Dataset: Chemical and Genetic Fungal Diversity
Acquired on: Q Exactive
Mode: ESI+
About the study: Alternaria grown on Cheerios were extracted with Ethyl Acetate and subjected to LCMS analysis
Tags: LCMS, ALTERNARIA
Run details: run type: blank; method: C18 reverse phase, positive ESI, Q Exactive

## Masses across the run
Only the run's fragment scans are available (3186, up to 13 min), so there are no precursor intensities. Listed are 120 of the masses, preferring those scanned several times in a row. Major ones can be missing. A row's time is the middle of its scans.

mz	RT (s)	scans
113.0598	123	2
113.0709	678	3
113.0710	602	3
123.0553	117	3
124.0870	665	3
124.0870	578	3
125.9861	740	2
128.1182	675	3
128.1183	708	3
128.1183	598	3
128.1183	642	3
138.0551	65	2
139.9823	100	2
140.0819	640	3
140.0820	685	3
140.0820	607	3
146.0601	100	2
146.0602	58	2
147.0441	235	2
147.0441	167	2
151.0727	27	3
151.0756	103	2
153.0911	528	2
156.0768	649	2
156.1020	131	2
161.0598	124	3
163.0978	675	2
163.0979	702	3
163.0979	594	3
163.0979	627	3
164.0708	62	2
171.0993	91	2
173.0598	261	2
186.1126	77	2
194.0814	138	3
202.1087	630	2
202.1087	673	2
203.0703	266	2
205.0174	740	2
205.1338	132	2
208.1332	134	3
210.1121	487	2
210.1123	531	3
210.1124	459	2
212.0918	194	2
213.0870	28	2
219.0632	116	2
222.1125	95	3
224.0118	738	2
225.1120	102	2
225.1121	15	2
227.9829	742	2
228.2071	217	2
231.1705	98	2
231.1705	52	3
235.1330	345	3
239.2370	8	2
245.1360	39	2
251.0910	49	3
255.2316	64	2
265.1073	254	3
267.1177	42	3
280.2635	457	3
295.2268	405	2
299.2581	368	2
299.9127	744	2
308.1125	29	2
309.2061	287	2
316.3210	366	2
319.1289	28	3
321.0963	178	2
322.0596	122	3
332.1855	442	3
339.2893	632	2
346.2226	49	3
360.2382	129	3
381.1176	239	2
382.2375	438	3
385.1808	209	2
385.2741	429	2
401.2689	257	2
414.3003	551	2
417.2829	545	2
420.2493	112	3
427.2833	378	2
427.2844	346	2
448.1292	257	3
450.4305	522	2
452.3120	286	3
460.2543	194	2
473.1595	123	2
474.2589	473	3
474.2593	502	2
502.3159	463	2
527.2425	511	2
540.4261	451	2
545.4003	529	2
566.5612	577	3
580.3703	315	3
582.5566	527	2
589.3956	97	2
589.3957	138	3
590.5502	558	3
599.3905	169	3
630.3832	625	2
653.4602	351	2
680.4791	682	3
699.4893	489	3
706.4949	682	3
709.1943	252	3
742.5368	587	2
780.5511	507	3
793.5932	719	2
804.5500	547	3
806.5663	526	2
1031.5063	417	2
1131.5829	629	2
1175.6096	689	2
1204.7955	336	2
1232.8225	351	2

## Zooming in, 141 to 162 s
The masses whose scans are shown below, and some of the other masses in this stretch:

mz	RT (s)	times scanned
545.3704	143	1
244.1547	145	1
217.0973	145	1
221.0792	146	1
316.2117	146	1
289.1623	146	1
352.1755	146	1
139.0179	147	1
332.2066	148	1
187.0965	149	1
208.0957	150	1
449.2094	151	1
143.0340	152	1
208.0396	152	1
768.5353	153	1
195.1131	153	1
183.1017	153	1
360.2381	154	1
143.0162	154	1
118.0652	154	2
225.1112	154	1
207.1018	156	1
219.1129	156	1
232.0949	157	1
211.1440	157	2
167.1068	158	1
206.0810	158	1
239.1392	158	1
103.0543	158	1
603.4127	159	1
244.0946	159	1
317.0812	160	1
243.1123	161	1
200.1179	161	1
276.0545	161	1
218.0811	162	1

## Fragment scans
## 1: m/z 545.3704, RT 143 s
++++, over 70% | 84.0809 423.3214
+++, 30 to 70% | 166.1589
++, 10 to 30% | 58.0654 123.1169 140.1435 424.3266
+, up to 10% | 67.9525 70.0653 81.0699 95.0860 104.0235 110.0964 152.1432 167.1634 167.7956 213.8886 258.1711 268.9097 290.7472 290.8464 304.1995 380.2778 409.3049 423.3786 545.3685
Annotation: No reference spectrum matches. No confident formula. Low-mass fragments fit 166.1589 C11H20N+, 140.1435 C9H18N+, 123.1169 C9H15+, 84.0809 C5H10N+, 58.0654 C3H8N+.

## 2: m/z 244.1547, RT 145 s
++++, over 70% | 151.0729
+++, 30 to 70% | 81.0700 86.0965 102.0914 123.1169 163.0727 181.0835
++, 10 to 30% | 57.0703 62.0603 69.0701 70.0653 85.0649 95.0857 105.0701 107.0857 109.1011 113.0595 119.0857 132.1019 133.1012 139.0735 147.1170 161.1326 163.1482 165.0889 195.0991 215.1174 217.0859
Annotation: The ion is C12H22NO4+. Class: Carboxylic acids and derivatives. A better scan would help confirm this.

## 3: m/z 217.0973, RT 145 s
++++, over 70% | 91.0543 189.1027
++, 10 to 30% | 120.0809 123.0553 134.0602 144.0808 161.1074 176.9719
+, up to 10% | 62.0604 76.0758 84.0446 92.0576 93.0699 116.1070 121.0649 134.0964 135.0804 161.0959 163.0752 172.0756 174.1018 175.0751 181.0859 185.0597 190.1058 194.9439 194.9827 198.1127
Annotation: Fragment formulas: 189.1027 C11H13N2O+, 161.1074 C10H13N2+, 91.0543 C7H7+. Tentatively Cyclo-(dehydroAla-Phe), C=C1NC(=O)C(Cc2ccccc2)NC1=O (C12H12N2O2, [M+H]+).
Structure candidates for C12H12N2O2 [M+H]+, most likely first:
- Cyclo-(dehydroAla-Phe), C=C1NC(=O)C(Cc2ccccc2)NC1=O, p=0.58
- something else, p=0.42

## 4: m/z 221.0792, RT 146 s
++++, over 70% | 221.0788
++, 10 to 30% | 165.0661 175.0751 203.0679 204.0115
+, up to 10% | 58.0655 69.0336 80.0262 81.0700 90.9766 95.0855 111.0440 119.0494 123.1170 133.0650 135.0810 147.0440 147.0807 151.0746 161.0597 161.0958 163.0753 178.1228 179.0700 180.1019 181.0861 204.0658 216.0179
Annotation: Ion formula probably C10H14NaO4+. A better scan would help confirm this.

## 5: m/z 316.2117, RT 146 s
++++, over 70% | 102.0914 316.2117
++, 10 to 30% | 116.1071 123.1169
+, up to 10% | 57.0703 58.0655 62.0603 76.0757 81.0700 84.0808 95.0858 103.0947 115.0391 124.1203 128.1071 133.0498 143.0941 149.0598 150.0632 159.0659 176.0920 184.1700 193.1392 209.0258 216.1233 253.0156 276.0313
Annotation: Assigned product ions: 123.1169 C9H15+, 102.0914 C5H12NO+. [M+H]+ of C16H29NO5; a weak lead is COC(=O)CCC(=O)OCCN1C(C)(C)CC(O)CC1(C)C or something close to it. Class: Fatty Acyls.
Structure candidates for C16H29NO5 [M+H]+, most likely first:
- COC(=O)CCC(=O)OCCN1C(C)(C)CC(O)CC1(C)C, p=0.21
- C=C(CC(=O)OC)OOCCN1C(C)(C)CC(O)CC1(C)C, p=0.06
- COC(=O)CCC(=O)OCCN1C(C)(C)CCC(O)C1(C)C, p=0.05
- COC(=O)CCC(=O)OC1CC(C)(C)N(CCO)C(C)(C)C1 (in silico), p=0.03
- something else, p=0.65

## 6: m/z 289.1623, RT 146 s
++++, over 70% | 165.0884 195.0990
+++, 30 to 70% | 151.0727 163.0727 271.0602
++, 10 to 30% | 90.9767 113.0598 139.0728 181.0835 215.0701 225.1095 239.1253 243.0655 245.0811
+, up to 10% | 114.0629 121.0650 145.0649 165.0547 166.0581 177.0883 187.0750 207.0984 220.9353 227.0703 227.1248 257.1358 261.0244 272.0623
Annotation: Assigned product ions: 239.1253 C9H15N6O2+, 225.1095 C8H13N6O2+, 195.0990 C7H11N6O+, 113.0598 C6H9O2+. C10H21N6O4+; most likely C10H20N6O4 as [M+H]+. No structure assigned.

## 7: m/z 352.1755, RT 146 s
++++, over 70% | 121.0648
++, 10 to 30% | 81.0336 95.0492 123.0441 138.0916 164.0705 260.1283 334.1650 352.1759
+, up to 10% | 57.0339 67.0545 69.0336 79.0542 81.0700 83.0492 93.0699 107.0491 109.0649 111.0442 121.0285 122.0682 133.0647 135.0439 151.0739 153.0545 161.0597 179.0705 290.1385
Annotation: Assigned product ions: 121.0648 C8H9O+, 95.0492 C6H7O+. C18H26NO6+; most likely C18H25NO6 as [M+H]+. No structure assigned. Class: Phenols.
Structure candidates for C18H25NO6 [M+H]+, most likely first:
- CC(O)C(O)C(O)C(O)C=CC=CC(=O)NCCc1ccc(O)cc1 (in silico), p=0.21
- something else, p=0.79

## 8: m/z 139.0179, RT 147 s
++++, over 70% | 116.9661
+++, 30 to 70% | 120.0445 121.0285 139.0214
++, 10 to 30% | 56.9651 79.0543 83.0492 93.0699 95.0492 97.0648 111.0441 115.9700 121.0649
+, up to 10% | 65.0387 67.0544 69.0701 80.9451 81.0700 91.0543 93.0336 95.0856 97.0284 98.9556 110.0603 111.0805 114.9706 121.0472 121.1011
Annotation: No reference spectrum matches. No confident formula. Low-mass fragments fit 65.0387 C5H5+.

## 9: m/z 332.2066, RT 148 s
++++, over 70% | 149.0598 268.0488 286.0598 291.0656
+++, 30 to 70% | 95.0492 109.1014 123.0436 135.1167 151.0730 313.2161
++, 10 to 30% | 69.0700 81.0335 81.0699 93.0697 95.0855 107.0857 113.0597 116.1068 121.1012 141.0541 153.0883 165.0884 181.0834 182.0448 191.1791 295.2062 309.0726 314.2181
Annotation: Ion formula probably C16H30NO6+. A better scan would help confirm this.

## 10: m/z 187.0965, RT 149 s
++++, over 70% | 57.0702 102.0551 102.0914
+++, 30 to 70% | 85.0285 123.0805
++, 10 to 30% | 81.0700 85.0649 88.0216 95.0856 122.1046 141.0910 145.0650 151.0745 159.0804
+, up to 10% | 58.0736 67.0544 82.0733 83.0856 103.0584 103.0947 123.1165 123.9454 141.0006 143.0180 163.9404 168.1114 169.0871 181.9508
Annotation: Assigned ions: 123.0805 C8H11O+, 85.0285 C4H5O2+, 81.0700 C6H9+, 57.0702 C4H9+. Ion formula probably C9H15O4+.

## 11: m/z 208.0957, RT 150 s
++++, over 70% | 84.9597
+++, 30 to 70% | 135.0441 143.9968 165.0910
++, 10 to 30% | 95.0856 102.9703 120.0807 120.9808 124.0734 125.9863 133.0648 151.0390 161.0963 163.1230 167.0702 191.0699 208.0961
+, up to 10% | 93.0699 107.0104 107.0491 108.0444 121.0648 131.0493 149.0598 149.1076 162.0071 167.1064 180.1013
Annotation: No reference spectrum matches. No confident formula. Mass differences fit NH3 to 191.0699, HNCO to 165.0910, C2H5NO2 to 133.0648. Low-mass fragments fit 121.0648 C8H9O+, 120.0807 C8H10N+, 107.0491 C7H7O+, 95.0856 C7H11+, 93.0699 C7H9+.

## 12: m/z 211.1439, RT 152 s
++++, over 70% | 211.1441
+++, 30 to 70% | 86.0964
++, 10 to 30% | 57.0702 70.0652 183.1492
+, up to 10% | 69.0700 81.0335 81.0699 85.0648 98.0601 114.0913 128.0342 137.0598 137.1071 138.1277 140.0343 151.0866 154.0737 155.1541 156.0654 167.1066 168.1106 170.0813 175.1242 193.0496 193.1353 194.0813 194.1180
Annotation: Fragment formulas: 86.0964 C5H12N+, 57.0702 C4H9+. C11H19N2O2+; most likely C11H18N2O2 as [M+H]+. No structure assigned.
Structure candidates for C11H18N2O2 [M+H]+, most likely first:
- Cyclo(proline-leucine), CC(C)CC1NC(=O)C2CCCN2C1=O, p=0.28
- CC(C)CC1C(=O)NC2CCCN2C1=O, p=0.04
- something else, p=0.68

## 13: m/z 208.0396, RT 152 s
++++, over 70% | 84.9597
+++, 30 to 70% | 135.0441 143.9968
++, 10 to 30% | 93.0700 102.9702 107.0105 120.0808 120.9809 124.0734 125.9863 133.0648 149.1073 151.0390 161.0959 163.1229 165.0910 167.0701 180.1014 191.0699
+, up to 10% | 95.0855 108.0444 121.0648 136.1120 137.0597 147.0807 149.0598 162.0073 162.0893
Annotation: Probably not a sample metabolite as such: calcium adduct ion, CaC7H10N3O2+.

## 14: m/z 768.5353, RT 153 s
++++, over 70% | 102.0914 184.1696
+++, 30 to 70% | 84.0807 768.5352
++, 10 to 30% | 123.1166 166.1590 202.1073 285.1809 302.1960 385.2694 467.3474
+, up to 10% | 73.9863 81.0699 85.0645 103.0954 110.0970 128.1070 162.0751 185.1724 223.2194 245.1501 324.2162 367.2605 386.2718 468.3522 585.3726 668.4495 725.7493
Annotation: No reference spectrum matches. No confident formula. Low-mass fragments fit 166.1590 C11H20N+, 128.1070 C7H14NO+, 123.1166 C9H15+, 102.0914 C5H12NO+, 84.0807 C5H10N+.

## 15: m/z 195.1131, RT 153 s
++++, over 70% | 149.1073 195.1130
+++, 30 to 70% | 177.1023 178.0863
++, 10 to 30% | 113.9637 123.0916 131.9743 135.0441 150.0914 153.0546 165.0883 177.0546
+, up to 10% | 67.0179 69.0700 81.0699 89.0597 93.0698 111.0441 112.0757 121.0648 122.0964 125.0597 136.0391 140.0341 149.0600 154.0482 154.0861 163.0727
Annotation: Assigned ions: 178.0863 C10H12NO2+, 177.1023 C10H13N2O+, 150.0914 C9H12NO+, 149.1073 C9H13N2+, 135.0441 C8H7O2+, 123.0916 C7H11N2+. Ion formula probably C10H15N2O2+.
Structure candidates for C10H14N2O2 [M+H]+, most likely first:
- O=C1C2CCCN2C(=O)C2CCCN12, p=0.21
- C=CCC1NC(=O)C2CCCN2C1=O, p=0.05
- something else, p=0.74

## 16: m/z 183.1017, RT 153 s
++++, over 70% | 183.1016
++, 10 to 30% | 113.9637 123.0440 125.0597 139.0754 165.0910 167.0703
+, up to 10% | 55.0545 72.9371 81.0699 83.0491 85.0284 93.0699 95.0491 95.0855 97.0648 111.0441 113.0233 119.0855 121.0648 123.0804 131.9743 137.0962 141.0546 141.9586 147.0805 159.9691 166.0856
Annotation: Assigned ions: 139.0754 C8H11O2+, 125.0597 C7H9O2+, 123.0440 C7H7O2+. C10H15O3+; most likely C10H14O3 as [M+H]+. No structure assigned.
Structure candidates for C10H14O3 [M+H]+, most likely first:
- Ramulosin, CC1CC2CCCC(O)=C2C(=O)O1, p=0.10
- something else, p=0.90

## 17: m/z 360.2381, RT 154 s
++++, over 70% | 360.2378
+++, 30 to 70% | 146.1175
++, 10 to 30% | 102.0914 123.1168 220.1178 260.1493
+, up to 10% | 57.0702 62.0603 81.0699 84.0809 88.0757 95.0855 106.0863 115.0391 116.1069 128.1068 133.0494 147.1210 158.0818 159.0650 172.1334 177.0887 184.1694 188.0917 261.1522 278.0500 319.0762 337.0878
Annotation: Peaks explained: 260.1493 C12H22NO5+, 220.1178 C9H18NO5+, 159.0650 C7H11O4+, 146.1175 C7H16NO2+, 123.1168 C9H15+, 102.0914 C5H12NO+. C18H34NO6+; most likely C18H33NO6 as [M+H]+. No structure assigned. Class: Fatty Acyls.
Structure candidates for C18H33NO6 [M+H]+, most likely first:
- COC(=O)CCC(=O)OCCOCCN1C(C)(C)CC(O)CC1(C)C (in silico), p=0.13
- COC(=O)CCC(=O)OC1CC(C)(C)N(OCC(C)(C)O)C(C)(C)C1, p=0.07
- something else, p=0.80

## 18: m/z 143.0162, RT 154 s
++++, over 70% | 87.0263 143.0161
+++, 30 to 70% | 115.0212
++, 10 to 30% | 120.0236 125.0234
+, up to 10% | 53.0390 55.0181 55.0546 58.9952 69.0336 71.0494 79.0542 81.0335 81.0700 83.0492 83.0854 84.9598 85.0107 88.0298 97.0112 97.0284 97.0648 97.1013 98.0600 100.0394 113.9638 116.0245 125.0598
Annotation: Peaks explained: 115.0212 C5H7OS+, 87.0263 C4H7S+, 81.0335 C5H5O+, 55.0546 C4H7+. The ion is C6H7O2S+.

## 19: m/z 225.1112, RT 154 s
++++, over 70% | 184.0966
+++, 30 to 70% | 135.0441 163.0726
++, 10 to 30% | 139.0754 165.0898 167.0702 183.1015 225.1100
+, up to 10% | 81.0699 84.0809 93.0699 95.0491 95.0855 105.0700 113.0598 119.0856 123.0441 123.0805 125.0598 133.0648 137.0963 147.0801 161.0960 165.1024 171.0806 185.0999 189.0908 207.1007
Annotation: Ion formula probably C12H17O4+. A better scan would help confirm this. Some main peaks are unassigned, so the spectrum may be mixed.

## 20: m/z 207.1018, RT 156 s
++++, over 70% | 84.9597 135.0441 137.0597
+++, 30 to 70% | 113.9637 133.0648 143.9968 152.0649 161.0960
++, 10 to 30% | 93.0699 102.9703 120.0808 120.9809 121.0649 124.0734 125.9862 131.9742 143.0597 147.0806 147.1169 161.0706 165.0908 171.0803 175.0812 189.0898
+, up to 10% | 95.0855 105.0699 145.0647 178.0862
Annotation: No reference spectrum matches. No confident formula. Mass differences fit 2 H2O to 171.0803, C2H2O to 165.0908, CH2O2 to 161.0960, C2H4O2 to 147.0806. Low-mass fragments fit 161.0706 C9H9N2O+, 147.1169 C11H15+, 137.0597 C8H9O2+, 121.0649 C8H9O+, 93.0699 C7H9+.

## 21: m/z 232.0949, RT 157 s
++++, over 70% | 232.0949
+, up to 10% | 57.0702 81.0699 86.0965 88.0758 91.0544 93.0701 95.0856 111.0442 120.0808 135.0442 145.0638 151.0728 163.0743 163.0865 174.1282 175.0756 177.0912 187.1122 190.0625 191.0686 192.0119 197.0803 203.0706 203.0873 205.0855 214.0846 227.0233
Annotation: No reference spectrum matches. No confident formula. Mass differences fit H2O to 214.0846. Low-mass fragments fit 120.0808 C8H10N+, 88.0758 C4H10NO+, 86.0965 C5H12N+, 81.0699 C6H9+, 57.0702 C4H9+.

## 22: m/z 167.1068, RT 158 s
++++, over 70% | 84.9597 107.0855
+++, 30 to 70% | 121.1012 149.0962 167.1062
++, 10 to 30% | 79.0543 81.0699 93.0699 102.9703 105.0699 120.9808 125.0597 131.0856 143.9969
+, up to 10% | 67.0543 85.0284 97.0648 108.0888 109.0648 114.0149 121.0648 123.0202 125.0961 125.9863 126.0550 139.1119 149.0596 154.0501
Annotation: The ion is C10H15O2+.

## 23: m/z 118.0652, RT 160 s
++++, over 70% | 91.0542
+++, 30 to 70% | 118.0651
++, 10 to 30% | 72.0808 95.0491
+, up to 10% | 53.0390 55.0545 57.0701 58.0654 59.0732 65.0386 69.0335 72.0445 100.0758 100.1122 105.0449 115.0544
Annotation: The ion is C8H8N+.

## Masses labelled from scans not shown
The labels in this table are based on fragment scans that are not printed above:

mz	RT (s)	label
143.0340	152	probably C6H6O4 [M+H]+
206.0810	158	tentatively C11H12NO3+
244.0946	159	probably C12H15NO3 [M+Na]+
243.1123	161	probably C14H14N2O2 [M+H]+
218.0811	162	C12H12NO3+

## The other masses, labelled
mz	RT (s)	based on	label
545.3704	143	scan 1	unassigned
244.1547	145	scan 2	probably C12H22NO4+
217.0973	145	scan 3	tentatively Cyclo-(dehydroAla-Phe), C12H12N2O2 [M+H]+
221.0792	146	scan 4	tentatively C10H14NaO4+
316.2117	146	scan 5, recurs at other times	tentatively COC(=O)CCC(=O)OCCN1C(C)(C)CC(O)CC1(C)C or an isomer, C16H29NO5 [M+H]+, usually a lab contaminant (perhaps background, or a peak's tail)
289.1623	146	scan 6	probably C10H20N6O4 [M+H]+
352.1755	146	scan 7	probably C18H25NO6 [M+H]+
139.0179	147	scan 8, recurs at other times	unassigned (perhaps background, or a peak's tail)
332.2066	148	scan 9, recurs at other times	tentatively C16H30NO6+ (perhaps background, or a peak's tail)
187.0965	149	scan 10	tentatively C9H15O4+
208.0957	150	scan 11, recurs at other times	unassigned (perhaps background, or a peak's tail)
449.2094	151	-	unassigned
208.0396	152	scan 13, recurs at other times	probably a calcium adduct ion (perhaps background, or a peak's tail)
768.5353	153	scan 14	unassigned
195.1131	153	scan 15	tentatively C10H15N2O2+
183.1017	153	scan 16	probably C10H14O3 [M+H]+
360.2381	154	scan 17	probably C18H33NO6 [M+H]+
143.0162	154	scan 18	C6H7O2S+
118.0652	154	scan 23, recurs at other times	C8H8N+ (perhaps background, or a peak's tail)
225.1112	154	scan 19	tentatively C12H17O4+ (the spectrum may be mixed)
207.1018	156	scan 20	unassigned
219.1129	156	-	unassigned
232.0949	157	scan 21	unassigned
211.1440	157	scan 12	probably C11H18N2O2 [M+H]+
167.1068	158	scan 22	C10H15O2+
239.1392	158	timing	probably [M+NH4]+ of the molecule that gives 244.0946 (C12H15NO3)
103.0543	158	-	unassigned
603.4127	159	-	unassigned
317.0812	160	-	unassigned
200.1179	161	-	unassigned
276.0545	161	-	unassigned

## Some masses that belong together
- At 159 s, 2 masses probably come from one molecule, C12H15NO3: 244.0946 [M+Na]+ and 239.1392 [M+NH4]+.